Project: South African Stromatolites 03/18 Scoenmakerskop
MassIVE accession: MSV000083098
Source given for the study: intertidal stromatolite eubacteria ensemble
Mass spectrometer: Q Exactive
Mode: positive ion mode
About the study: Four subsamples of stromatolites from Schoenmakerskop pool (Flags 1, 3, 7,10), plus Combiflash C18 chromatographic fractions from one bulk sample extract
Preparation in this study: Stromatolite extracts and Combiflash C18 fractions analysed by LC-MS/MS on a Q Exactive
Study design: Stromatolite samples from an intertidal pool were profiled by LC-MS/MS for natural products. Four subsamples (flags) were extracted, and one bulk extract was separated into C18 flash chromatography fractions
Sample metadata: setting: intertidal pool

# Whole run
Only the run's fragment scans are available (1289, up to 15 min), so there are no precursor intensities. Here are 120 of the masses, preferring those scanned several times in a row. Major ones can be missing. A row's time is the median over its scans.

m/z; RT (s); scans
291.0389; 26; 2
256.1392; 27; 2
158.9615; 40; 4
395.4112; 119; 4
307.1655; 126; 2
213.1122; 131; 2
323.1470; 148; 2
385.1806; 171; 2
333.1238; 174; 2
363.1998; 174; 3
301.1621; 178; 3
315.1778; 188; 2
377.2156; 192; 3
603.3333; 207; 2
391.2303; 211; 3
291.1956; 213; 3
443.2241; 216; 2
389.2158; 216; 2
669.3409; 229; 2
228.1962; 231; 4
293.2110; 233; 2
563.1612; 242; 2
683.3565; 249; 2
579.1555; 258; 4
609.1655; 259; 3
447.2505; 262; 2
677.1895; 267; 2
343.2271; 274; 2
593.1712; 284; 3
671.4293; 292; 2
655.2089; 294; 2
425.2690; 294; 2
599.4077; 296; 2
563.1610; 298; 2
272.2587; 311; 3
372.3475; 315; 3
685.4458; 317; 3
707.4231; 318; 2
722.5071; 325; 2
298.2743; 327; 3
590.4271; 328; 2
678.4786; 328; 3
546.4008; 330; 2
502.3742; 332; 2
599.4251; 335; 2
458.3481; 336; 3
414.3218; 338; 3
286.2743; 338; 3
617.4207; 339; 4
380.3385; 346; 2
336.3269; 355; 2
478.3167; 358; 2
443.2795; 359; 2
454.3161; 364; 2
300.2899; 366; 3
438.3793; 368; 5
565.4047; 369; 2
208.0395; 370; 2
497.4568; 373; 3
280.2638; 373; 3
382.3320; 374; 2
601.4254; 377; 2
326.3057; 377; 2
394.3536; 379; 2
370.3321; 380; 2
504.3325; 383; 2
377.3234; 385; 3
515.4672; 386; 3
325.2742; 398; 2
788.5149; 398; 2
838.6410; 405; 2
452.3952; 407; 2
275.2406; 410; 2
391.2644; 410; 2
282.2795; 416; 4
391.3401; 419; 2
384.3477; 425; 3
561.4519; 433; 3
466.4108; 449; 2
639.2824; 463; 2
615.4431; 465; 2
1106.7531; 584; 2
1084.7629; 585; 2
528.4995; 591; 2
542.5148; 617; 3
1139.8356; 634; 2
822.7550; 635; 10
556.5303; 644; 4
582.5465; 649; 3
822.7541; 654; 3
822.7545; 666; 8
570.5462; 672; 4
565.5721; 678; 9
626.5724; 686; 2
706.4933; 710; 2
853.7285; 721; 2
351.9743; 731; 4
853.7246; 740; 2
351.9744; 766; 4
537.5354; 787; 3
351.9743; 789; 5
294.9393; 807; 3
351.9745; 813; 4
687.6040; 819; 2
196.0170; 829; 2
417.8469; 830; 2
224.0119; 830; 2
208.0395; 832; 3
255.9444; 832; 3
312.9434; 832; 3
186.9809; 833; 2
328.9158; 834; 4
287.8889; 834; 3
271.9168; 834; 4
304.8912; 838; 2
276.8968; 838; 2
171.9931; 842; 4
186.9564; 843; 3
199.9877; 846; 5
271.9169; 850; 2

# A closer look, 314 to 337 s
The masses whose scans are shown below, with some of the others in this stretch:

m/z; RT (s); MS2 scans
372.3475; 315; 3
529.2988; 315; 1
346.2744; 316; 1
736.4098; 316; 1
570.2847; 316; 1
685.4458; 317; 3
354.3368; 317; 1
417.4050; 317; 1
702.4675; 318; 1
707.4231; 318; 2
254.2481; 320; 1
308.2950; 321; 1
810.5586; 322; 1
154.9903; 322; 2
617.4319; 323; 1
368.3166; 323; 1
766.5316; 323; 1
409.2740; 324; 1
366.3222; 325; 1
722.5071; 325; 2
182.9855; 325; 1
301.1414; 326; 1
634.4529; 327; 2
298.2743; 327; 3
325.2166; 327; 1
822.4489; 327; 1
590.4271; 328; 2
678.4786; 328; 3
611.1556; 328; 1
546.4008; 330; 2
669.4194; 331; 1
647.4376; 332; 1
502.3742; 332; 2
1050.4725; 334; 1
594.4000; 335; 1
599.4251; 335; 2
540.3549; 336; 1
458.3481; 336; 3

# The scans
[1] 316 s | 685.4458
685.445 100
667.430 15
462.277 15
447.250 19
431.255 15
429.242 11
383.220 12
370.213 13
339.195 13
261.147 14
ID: No formula scored well. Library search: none.

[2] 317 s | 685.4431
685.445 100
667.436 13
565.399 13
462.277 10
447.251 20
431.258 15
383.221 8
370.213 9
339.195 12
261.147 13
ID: No formula scored well. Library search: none.

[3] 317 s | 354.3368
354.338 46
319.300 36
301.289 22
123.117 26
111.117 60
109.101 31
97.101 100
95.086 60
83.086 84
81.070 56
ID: Composition C22H44NO2+; not identified further. Confidence 0.96.
Assigned peaks: m/z 81.070 C6H9+; m/z 83.086 C6H11+; m/z 95.086 C7H11+; m/z 97.101 C7H13+; m/z 109.101 C8H13+; m/z 111.117 C8H15+; m/z 123.117 C9H15+; m/z 301.289 C22H37+; m/z 319.300 C22H39O+; m/z 354.338 C22H44NO2+ precursor

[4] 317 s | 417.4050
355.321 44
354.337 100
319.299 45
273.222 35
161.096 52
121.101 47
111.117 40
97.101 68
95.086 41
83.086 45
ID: Small ions: 121.101 C9H13+, 111.117 C8H15+, 97.101 C7H13+, 95.086 C7H11+, 83.086 C6H11+. Formula candidates: C24H53N2O3+ 0.08. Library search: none.

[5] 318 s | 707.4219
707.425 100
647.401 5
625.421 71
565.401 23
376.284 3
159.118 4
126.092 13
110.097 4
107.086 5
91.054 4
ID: Small ions: 159.118 C12H15+, 126.092 C7H12NO+, 110.097 C7H12N+, 107.086 C8H11+, 91.054 C7H7+. No formula scored well. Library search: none.

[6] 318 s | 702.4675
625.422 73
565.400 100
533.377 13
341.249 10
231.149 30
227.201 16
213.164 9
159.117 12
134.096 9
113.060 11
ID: Small ions: 159.117 C12H15+, 134.096 C9H12N+, 113.060 C6H9O2+. Formula candidates: C35H70NNaO9P+ 0.24. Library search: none.

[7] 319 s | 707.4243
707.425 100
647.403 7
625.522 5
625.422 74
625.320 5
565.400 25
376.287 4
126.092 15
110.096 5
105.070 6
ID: Small ions: 126.092 C7H12NO+, 110.096 C7H12N+, 105.070 C8H9+. No formula scored well. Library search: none.

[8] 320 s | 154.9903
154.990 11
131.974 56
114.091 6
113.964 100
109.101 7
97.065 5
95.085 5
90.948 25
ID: Reads as iron adduct ion (FeC4H7N2O+). Confidence 0.92.

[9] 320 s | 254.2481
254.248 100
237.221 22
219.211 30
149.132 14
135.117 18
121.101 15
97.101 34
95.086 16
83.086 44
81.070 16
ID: Composition C16H32NO+; not identified further. Confidence 1.00.
Assigned peaks: m/z 81.070 C6H9+; m/z 83.086 C6H11+; m/z 95.086 C7H11+; m/z 97.101 C7H13+; m/z 121.101 C9H13+; m/z 135.117 C10H15+; m/z 219.211 C16H27+; m/z 237.221 C16H29O+; m/z 254.248 C16H32NO+ precursor

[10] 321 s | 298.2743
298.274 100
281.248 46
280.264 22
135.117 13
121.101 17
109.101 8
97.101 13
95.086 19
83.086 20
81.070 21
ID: A weak lead: NAE 16:1, C18H35NO2, [M+H]+. Confidence 0.95.
Assigned peaks: m/z 81.070 C6H9+; m/z 83.086 C6H11+; m/z 95.086 C7H11+; m/z 97.101 C7H13+; m/z 109.101 C8H13+; m/z 121.101 C9H13+; m/z 135.117 C10H15+; m/z 280.264 C18H34NO+; m/z 281.248 C18H33O2+; m/z 298.274 C18H36NO2+ precursor

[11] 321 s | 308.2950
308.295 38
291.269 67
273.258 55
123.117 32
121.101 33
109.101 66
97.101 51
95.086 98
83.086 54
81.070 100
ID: Ion C20H38NO+, likely [M+H]+ of C20H37NO; structure open. Confidence 0.89.
Assigned peaks: m/z 81.070 C6H9+; m/z 83.086 C6H11+; m/z 95.086 C7H11+; m/z 97.101 C7H13+; m/z 109.101 C8H13+; m/z 121.101 C9H13+; m/z 123.117 C9H15+; m/z 273.258 C20H33+; m/z 291.269 C20H35O+; m/z 308.295 C20H38NO+ precursor

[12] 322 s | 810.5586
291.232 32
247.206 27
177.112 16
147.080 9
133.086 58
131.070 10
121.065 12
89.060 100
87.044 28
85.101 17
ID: [M+NH4]+ of C41H76O14; a weak lead is CCCCCCCCCc1ccc(OCCOCCOCCOCCOCCOCCOCCOCCOCCOCCOCCOCCOCCO)cc1 or something close to it. Confidence 0.52.
Possible structures for C41H76O14 [M+NH4]+ (probability): CCCCCCCCCc1ccc(OCCOCCOCCOCCOCCOCCOCCOCCOCCOCCOCCOCCOCCO)cc1, p=0.23; CCCCCCC(C)(C)c1ccc(OCCOCCOCCOCCOCCOCCOCCOCCOCCOCCOCCOCCOCCO)cc1, p=0.05; CCC(C)CCC(CC)c1ccc(OCCOCCOCCOCCOCCOCCOCCOCCOCCOCCOCCOCCOCCO)cc1, p=0.05; CCCCCC(C)(CC)c1ccc(OCCOCCOCCOCCOCCOCCOCCOCCOCCOCCOCCOCCOCCO)cc1, p=0.03; something else, p=0.64
Assigned peaks: m/z 85.101 C6H13+; m/z 87.044 C4H7O2+; m/z 89.060 C4H9O2+; m/z 121.065 C8H9O+; m/z 131.070 C6H11O3+; m/z 133.086 C6H13O3+; m/z 147.080 C10H11O+; m/z 177.112 C8H17O4+; m/z 247.206 C17H27O+; m/z 291.232 C19H31O2+

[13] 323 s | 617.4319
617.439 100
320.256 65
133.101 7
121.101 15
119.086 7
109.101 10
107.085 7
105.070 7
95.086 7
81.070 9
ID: Small ions: 133.101 C10H13+, 121.101 C9H13+, 119.086 C9H11+, 109.101 C8H13+, 107.085 C8H11+, 105.070 C8H9+, 95.086 C7H11+, 81.070 C6H9+. No formula scored well. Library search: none.

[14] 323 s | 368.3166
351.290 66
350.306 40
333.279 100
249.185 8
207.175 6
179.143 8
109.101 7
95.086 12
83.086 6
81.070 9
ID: Composition C22H42NO3+; not identified further. Confidence 1.00.
Assigned peaks: m/z 81.070 C6H9+; m/z 83.086 C6H11+; m/z 95.086 C7H11+; m/z 109.101 C8H13+; m/z 179.143 C12H19O+; m/z 207.175 C14H23O+; m/z 333.279 C22H37O2+; m/z 350.306 C22H40NO2+; m/z 351.290 C22H39O3+

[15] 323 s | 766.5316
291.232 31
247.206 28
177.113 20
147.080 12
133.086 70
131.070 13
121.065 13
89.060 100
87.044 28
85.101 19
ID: [M+NH4]+ of C39H72O13; a weak lead is CCCCCCCCCc1ccc(OCCOCCOCCOCCOCCOCCOCCOCCOCCOCCOCCOCCO)cc1 or something close to it. Confidence 0.52.
Possible structures for C39H72O13 [M+NH4]+ (probability): CCCCCCCCCc1ccc(OCCOCCOCCOCCOCCOCCOCCOCCOCCOCCOCCOCCO)cc1, p=0.33; CCCCCCC(C)(C)c1ccc(OCCOCCOCCOCCOCCOCCOCCOCCOCCOCCOCCOCCO)cc1, p=0.04; something else, p=0.63
Assigned peaks: m/z 85.101 C6H13+; m/z 87.044 C4H7O2+; m/z 89.060 C4H9O2+; m/z 121.065 C8H9O+; m/z 131.070 C6H11O3+; m/z 133.086 C6H13O3+; m/z 147.080 C10H11O+; m/z 177.113 C8H17O4+; m/z 247.206 C17H27O+; m/z 291.232 C19H31O2+

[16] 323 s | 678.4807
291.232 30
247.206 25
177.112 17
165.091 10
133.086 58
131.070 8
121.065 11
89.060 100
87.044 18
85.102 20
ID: [M+NH4]+ of C35H64O11; a weak lead is CCCCCCCCCc1ccc(OCCOCCOCCOCCOCCOCCOCCOCCOCCOCCO)cc1 or something close to it. Confidence 0.52.
Possible structures for C35H64O11 [M+NH4]+ (probability): CCCCCCCCCc1ccc(OCCOCCOCCOCCOCCOCCOCCOCCOCCOCCO)cc1, p=0.18; CCCCCCC(C)(C)c1ccc(OCCOCCOCCOCCOCCOCCOCCOCCOCCOCCO)cc1, p=0.14; CC(C)CC(C)CC(C)c1ccc(OCCOCCOCCOCCOCCOCCOCCOCCOCCOCCO)cc1, p=0.06; something else, p=0.62
Assigned peaks: m/z 85.102 C6H13+; m/z 87.044 C4H7O2+; m/z 89.060 C4H9O2+; m/z 121.065 C8H9O+; m/z 131.070 C6H11O3+; m/z 133.086 C6H13O3+; m/z 165.091 C10H13O2+; m/z 177.112 C8H17O4+; m/z 247.206 C17H27O+; m/z 291.232 C19H31O2+

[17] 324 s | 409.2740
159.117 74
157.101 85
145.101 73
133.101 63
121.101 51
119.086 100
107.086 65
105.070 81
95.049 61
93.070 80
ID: Ion C27H37O3+, likely [M+H]+ of C27H36O3; structure open. Confidence 0.75.
Possible structures for C27H36O3 [M+H]+ (probability): Apo-10'-violaxanthal, CC(C=CC=O)=CC=CC=C(C)C=CC=C(C)C=CC12OC1(C)CC(O)CC2(C)C, p=0.16; CC(C=CC=O)=CC=CC=C(C)C=CC=C(C)C1C=C2C(C)(C)CC(O)CC2(C)O1 (in silico), p=0.07; something else, p=0.77
Assigned peaks: m/z 93.070 C7H9+; m/z 95.049 C6H7O+; m/z 105.070 C8H9+; m/z 107.086 C8H11+; m/z 119.086 C9H11+; m/z 121.101 C9H13+; m/z 133.101 C10H13+; m/z 145.101 C11H13+; m/z 157.101 C12H13+; m/z 159.117 C12H15+

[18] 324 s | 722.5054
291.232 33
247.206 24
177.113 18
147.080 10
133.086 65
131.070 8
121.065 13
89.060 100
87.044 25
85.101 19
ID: [M+NH4]+ of C37H68O12; a weak lead is CCCCCCCCCc1ccc(OCCOCCOCCOCCOCCOCCOCCOCCOCCOCCOCCO)cc1 or something close to it. Confidence 0.52.
Possible structures for C37H68O12 [M+NH4]+ (probability): CCCCCCCCCc1ccc(OCCOCCOCCOCCOCCOCCOCCOCCOCCOCCOCCO)cc1, p=0.37; CCCCCCC(C)(C)c1ccc(OCCOCCOCCOCCOCCOCCOCCOCCOCCOCCOCCO)cc1, p=0.11; CCC(C)CCC(CC)c1ccc(OCCOCCOCCOCCOCCOCCOCCOCCOCCOCCOCCO)cc1, p=0.06; something else, p=0.46
Assigned peaks: m/z 85.101 C6H13+; m/z 87.044 C4H7O2+; m/z 89.060 C4H9O2+; m/z 121.065 C8H9O+; m/z 131.070 C6H11O3+; m/z 133.086 C6H13O3+; m/z 147.080 C10H11O+; m/z 177.113 C8H17O4+; m/z 247.206 C17H27O+; m/z 291.232 C19H31O2+

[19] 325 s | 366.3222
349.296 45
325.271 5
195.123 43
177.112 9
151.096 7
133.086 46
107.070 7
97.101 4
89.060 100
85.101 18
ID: Ion C19H44NO5+, likely [M+NH4]+ of C19H40O5; structure open. Confidence 0.99. Class: Organooxygen compounds.
Possible structures for C19H40O5 [M+NH4]+ (probability): 2-[2-[2-(2-undecoxyethoxy)ethoxy]ethoxy]ethanol, CCCCCCCCCCCOCCOCCOCCOCCO, p=0.49; something else, p=0.51
Assigned peaks: m/z 85.101 C6H13+; m/z 97.101 C7H13+; m/z 107.070 C4H11O3+; m/z 151.096 C6H15O4+; m/z 195.123 C8H19O5+; m/z 349.296 C19H41O5+

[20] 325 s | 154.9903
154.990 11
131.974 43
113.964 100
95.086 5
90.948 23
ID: Reads as iron adduct ion (FeC4H7N2O+). Confidence 0.92.

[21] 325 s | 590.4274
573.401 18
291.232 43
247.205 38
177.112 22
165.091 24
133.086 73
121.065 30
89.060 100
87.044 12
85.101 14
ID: [M+NH4]+ of C31H56O9; a weak lead is CCCCCCCCCc1ccc(OCCOCCOCCOCCOCCOCCOCCOCCO)cc1 or something close to it. Confidence 0.52. Class: Phenol ethers.
Possible structures for C31H56O9 [M+NH4]+ (probability): CCCCCCCCCc1ccc(OCCOCCOCCOCCOCCOCCOCCOCCO)cc1, p=0.30; CCCCCCC(C)(C)c1ccc(OCCOCCOCCOCCOCCOCCOCCOCCO)cc1, p=0.20; something else, p=0.50
Assigned peaks: m/z 85.101 C6H13+; m/z 87.044 C4H7O2+; m/z 121.065 C8H9O+; m/z 165.091 C10H13O2+; m/z 247.205 C17H27O+; m/z 291.232 C19H31O2+; m/z 573.401 C31H57O9+

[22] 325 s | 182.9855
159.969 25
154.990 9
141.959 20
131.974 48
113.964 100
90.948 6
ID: Reads as inorganic or metal-containing ion. Confidence 0.80.

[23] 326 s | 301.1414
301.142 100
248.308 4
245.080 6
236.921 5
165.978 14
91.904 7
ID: Ion C16H22NaO4+, likely [M+Na]+ of C16H22O4; structure open.

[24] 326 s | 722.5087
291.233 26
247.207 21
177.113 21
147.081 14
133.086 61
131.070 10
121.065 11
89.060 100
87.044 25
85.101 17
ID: [M+NH4]+ of C37H68O12; a weak lead is CCCCCCCCCc1ccc(OCCOCCOCCOCCOCCOCCOCCOCCOCCOCCOCCO)cc1 or something close to it. Confidence 0.52.
Possible structures for C37H68O12 [M+NH4]+ (probability): CCCCCCCCCc1ccc(OCCOCCOCCOCCOCCOCCOCCOCCOCCOCCOCCO)cc1, p=0.37; CCCCCCC(C)(C)c1ccc(OCCOCCOCCOCCOCCOCCOCCOCCOCCOCCOCCO)cc1, p=0.11; CCC(C)CCC(CC)c1ccc(OCCOCCOCCOCCOCCOCCOCCOCCOCCOCCOCCO)cc1, p=0.06; something else, p=0.46
Assigned peaks: m/z 85.101 C6H13+; m/z 87.044 C4H7O2+; m/z 89.060 C4H9O2+; m/z 121.065 C8H9O+; m/z 131.070 C6H11O3+; m/z 133.086 C6H13O3+; m/z 147.081 C10H11O+; m/z 177.113 C8H17O4+; m/z 247.207 C17H27O+; m/z 291.233 C19H31O2+

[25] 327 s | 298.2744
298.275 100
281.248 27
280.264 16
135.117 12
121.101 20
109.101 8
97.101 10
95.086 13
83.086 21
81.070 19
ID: A weak lead: NAE 16:1, C18H35NO2, [M+H]+. Confidence 0.95.
Assigned peaks: m/z 81.070 C6H9+; m/z 83.086 C6H11+; m/z 95.086 C7H11+; m/z 97.101 C7H13+; m/z 109.101 C8H13+; m/z 121.101 C9H13+; m/z 135.117 C10H15+; m/z 280.264 C18H34NO+; m/z 281.248 C18H33O2+; m/z 298.275 C18H36NO2+ precursor

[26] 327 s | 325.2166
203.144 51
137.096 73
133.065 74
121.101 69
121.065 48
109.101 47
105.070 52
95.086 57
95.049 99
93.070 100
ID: Composition C22H29O2+; not identified further. Confidence 1.00.
Assigned peaks: m/z 93.070 C7H9+; m/z 95.049 C6H7O+; m/z 95.086 C7H11+; m/z 105.070 C8H9+; m/z 109.101 C8H13+; m/z 121.065 C8H9O+; m/z 121.101 C9H13+; m/z 133.065 C9H9O+; m/z 137.096 C9H13O+; m/z 203.144 C14H19O+

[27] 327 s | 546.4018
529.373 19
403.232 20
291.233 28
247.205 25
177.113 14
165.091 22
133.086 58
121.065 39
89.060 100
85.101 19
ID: [M+NH4]+ of C29H52O8; a weak lead is CCCCCCCCCc1ccc(OCCOCCOCCOCCOCCOCCOCCO)cc1 or something close to it. Confidence 0.52. Class: Benzene and substituted derivatives.
Possible structures for C29H52O8 [M+NH4]+ (probability): CCCCCCCCCc1ccc(OCCOCCOCCOCCOCCOCCOCCO)cc1, p=0.22; CCCCCCC(C)(C)c1ccc(OCCOCCOCCOCCOCCOCCOCCO)cc1, p=0.18; something else, p=0.60
Assigned peaks: m/z 85.101 C6H13+; m/z 121.065 C8H9O+; m/z 165.091 C10H13O2+; m/z 247.205 C17H27O+; m/z 291.233 C19H31O2+; m/z 403.232 C20H35O8+; m/z 529.373 C29H53O8+

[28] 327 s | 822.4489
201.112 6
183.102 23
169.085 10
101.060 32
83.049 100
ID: Tentative composition C39H68NO17+. Confidence 0.51.
Assigned peaks: m/z 83.049 C5H7O+; m/z 101.060 C5H9O2+; m/z 169.085 C9H13O3+; m/z 183.102 C10H15O3+; m/z 201.112 C10H17O4+

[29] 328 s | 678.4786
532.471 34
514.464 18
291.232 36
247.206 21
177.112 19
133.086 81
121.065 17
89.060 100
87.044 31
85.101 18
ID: Composition C35H68NO11+; not identified further. Confidence 0.99.
Assigned peaks: m/z 85.101 C6H13+; m/z 87.044 C4H7O2+; m/z 89.060 C4H9O2+; m/z 121.065 C8H9O+; m/z 133.086 C6H13O3+; m/z 177.112 C8H17O4+; m/z 247.206 C17H27O+; m/z 291.232 C19H31O2+; m/z 514.464 C34H60NO2+; m/z 532.471 C34H62NO3+

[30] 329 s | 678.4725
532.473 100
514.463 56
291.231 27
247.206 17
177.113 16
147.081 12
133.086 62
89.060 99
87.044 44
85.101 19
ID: Small ions: 133.086 C6H13O3+, 89.060 C4H9O2+, 87.044 C4H7O2+, 85.101 C6H13+. Commonly read as 133.086 (polyethylene glycol unit), 89.060 (polyethylene glycol unit), though other structures fit. No formula scored well. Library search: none.

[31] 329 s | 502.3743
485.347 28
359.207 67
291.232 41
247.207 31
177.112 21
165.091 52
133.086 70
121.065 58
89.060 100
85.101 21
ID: Ion C27H52NO7+, likely [M+NH4]+ of C27H48O7; structure open. Confidence 0.99.
Possible structures for C27H48O7 [M+NH4]+ (probability): CCCCCCC(C)(C)c1ccc(OCCOCCOCCOCCOCCOCCO)cc1, p=0.21; CCCCCCCCCc1ccc(OCCOCCOCCOCCOCCOCCO)cc1, p=0.14; something else, p=0.65
Assigned peaks: m/z 85.101 C6H13+; m/z 121.065 C8H9O+; m/z 165.091 C10H13O2+; m/z 359.207 C18H31O7+; m/z 485.347 C27H49O7+

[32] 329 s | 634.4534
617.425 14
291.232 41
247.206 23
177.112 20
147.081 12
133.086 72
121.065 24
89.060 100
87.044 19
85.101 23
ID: [M+NH4]+, C33H60O10, CCCCCCCCCc1ccc(OCCOCCOCCOCCOCCOCCOCCOCCOCCO)cc1, Nonoxynol-9 [level 2].
Assigned peaks: m/z 85.101 C6H13+ (piece *CCCCCC); m/z 87.044 C4H7O2+; m/z 89.060 C4H9O2+ (piece *CCOCCO); m/z 121.065 C8H9O+; m/z 133.086 C6H13O3+ (piece *CCOCCOCCO); m/z 147.081 C10H11O+; m/z 177.112 C8H17O4+ (piece *CCOCCOCCOCCO); m/z 247.206 C17H27O+ (piece *CCOc1ccc(CCCCCCCCC)cc1); m/z 291.232 C19H31O2+ (piece *CCOCCOc1ccc(CCCCCCCCC)cc1); m/z 617.425 C33H61O10+

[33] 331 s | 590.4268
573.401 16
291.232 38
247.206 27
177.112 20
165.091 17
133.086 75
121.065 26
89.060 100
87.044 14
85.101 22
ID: [M+NH4]+ of C31H56O9; a weak lead is CCCCCCCCCc1ccc(OCCOCCOCCOCCOCCOCCOCCOCCO)cc1 or something close to it. Confidence 0.52.
Possible structures for C31H56O9 [M+NH4]+ (probability): CCCCCCCCCc1ccc(OCCOCCOCCOCCOCCOCCOCCOCCO)cc1, p=0.30; CCCCCCC(C)(C)c1ccc(OCCOCCOCCOCCOCCOCCOCCOCCO)cc1, p=0.20; something else, p=0.50
Assigned peaks: m/z 85.101 C6H13+; m/z 87.044 C4H7O2+; m/z 121.065 C8H9O+; m/z 165.091 C10H13O2+; m/z 247.206 C17H27O+; m/z 291.232 C19H31O2+; m/z 573.401 C31H57O9+

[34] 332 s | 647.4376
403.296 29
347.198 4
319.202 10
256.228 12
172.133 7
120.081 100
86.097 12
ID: Small ions: 120.081 C8H10N+, 86.097 C5H12N+. Commonly read as 120.081 (phenylalanine immonium), though other structures fit. Formula candidates: C35H59N4O7+ 0.18. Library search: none.

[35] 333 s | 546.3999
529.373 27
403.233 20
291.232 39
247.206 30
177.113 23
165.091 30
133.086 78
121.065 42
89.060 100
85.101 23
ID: [M+NH4]+ of C29H52O8; a weak lead is CCCCCCCCCc1ccc(OCCOCCOCCOCCOCCOCCOCCO)cc1 or something close to it. Confidence 0.52.
Possible structures for C29H52O8 [M+NH4]+ (probability): CCCCCCCCCc1ccc(OCCOCCOCCOCCOCCOCCOCCO)cc1, p=0.22; CCCCCCC(C)(C)c1ccc(OCCOCCOCCOCCOCCOCCOCCO)cc1, p=0.18; something else, p=0.60
Assigned peaks: m/z 85.101 C6H13+; m/z 121.065 C8H9O+; m/z 165.091 C10H13O2+; m/z 247.206 C17H27O+; m/z 291.232 C19H31O2+; m/z 403.233 C20H35O8+; m/z 529.373 C29H53O8+

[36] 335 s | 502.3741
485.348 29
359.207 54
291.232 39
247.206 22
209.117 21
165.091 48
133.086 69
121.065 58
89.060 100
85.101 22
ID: Ion C27H52NO7+, likely [M+NH4]+ of C27H48O7; structure open. Confidence 1.00.
Possible structures for C27H48O7 [M+NH4]+ (probability): CCCCCCC(C)(C)c1ccc(OCCOCCOCCOCCOCCOCCO)cc1, p=0.21; CCCCCCCCCc1ccc(OCCOCCOCCOCCOCCOCCO)cc1, p=0.14; something else, p=0.65
Assigned peaks: m/z 85.101 C6H13+; m/z 121.065 C8H9O+; m/z 165.091 C10H13O2+; m/z 209.117 C12H17O3+; m/z 247.206 C17H27O+; m/z 359.207 C18H31O7+; m/z 485.348 C27H49O7+

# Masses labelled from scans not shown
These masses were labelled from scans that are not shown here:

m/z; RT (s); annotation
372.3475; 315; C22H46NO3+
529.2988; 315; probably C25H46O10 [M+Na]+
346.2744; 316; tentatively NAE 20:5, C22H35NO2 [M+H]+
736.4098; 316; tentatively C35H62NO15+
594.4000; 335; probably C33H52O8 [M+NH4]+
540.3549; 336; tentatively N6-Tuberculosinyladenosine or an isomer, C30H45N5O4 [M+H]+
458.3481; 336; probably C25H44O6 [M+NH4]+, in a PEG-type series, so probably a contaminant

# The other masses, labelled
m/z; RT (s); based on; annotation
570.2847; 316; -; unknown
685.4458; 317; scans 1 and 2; unknown
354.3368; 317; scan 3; C22H44NO2+
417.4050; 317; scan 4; unknown
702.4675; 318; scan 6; unknown
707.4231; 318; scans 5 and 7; unknown
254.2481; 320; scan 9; C16H32NO+
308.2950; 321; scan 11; probably C20H37NO [M+H]+
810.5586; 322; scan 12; tentatively CCCCCCCCCc1ccc(OCCOCCOCCOCCOCCOCCOCCOCCOCCOCCOCCOCCOCCO)cc1 or an isomer, C41H76O14 [M+NH4]+, usually a lab contaminant
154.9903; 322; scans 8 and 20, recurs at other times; probably an iron adduct ion (perhaps background, or a peak's tail)
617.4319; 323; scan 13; unknown
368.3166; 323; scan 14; C22H42NO3+
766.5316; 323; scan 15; tentatively CCCCCCCCCc1ccc(OCCOCCOCCOCCOCCOCCOCCOCCOCCOCCOCCOCCO)cc1 or an isomer, C39H72O13 [M+NH4]+, usually a lab contaminant
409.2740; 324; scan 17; probably C27H36O3 [M+H]+
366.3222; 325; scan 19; probably C19H40O5 [M+NH4]+
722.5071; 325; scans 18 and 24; tentatively CCCCCCCCCc1ccc(OCCOCCOCCOCCOCCOCCOCCOCCOCCOCCOCCO)cc1 or an isomer, C37H68O12 [M+NH4]+, usually a lab contaminant
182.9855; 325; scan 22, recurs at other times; probably an inorganic or metal-containing ion (perhaps background, or a peak's tail)
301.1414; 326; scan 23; probably C16H22O4 [M+Na]+
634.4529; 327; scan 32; putatively Nonoxynol-9, C33H60O10 [M+NH4]+, usually a lab contaminant
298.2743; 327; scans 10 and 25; tentatively NAE 16:1, C18H35NO2 [M+H]+
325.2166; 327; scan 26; C22H29O2+
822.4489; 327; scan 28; tentatively C39H68NO17+
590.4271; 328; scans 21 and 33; tentatively CCCCCCCCCc1ccc(OCCOCCOCCOCCOCCOCCOCCOCCO)cc1 or an isomer, C31H56O9 [M+NH4]+, usually a lab contaminant
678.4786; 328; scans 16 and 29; tentatively CCCCCCCCCc1ccc(OCCOCCOCCOCCOCCOCCOCCOCCOCCOCCO)cc1 or an isomer, C35H64O11 [M+NH4]+, usually a lab contaminant
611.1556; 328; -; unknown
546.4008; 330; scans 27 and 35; tentatively CCCCCCCCCc1ccc(OCCOCCOCCOCCOCCOCCOCCO)cc1 or an isomer, C29H52O8 [M+NH4]+, usually a lab contaminant
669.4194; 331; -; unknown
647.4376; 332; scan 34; unknown
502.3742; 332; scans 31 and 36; probably C27H48O7 [M+NH4]+, in a PEG-type series, so probably a contaminant
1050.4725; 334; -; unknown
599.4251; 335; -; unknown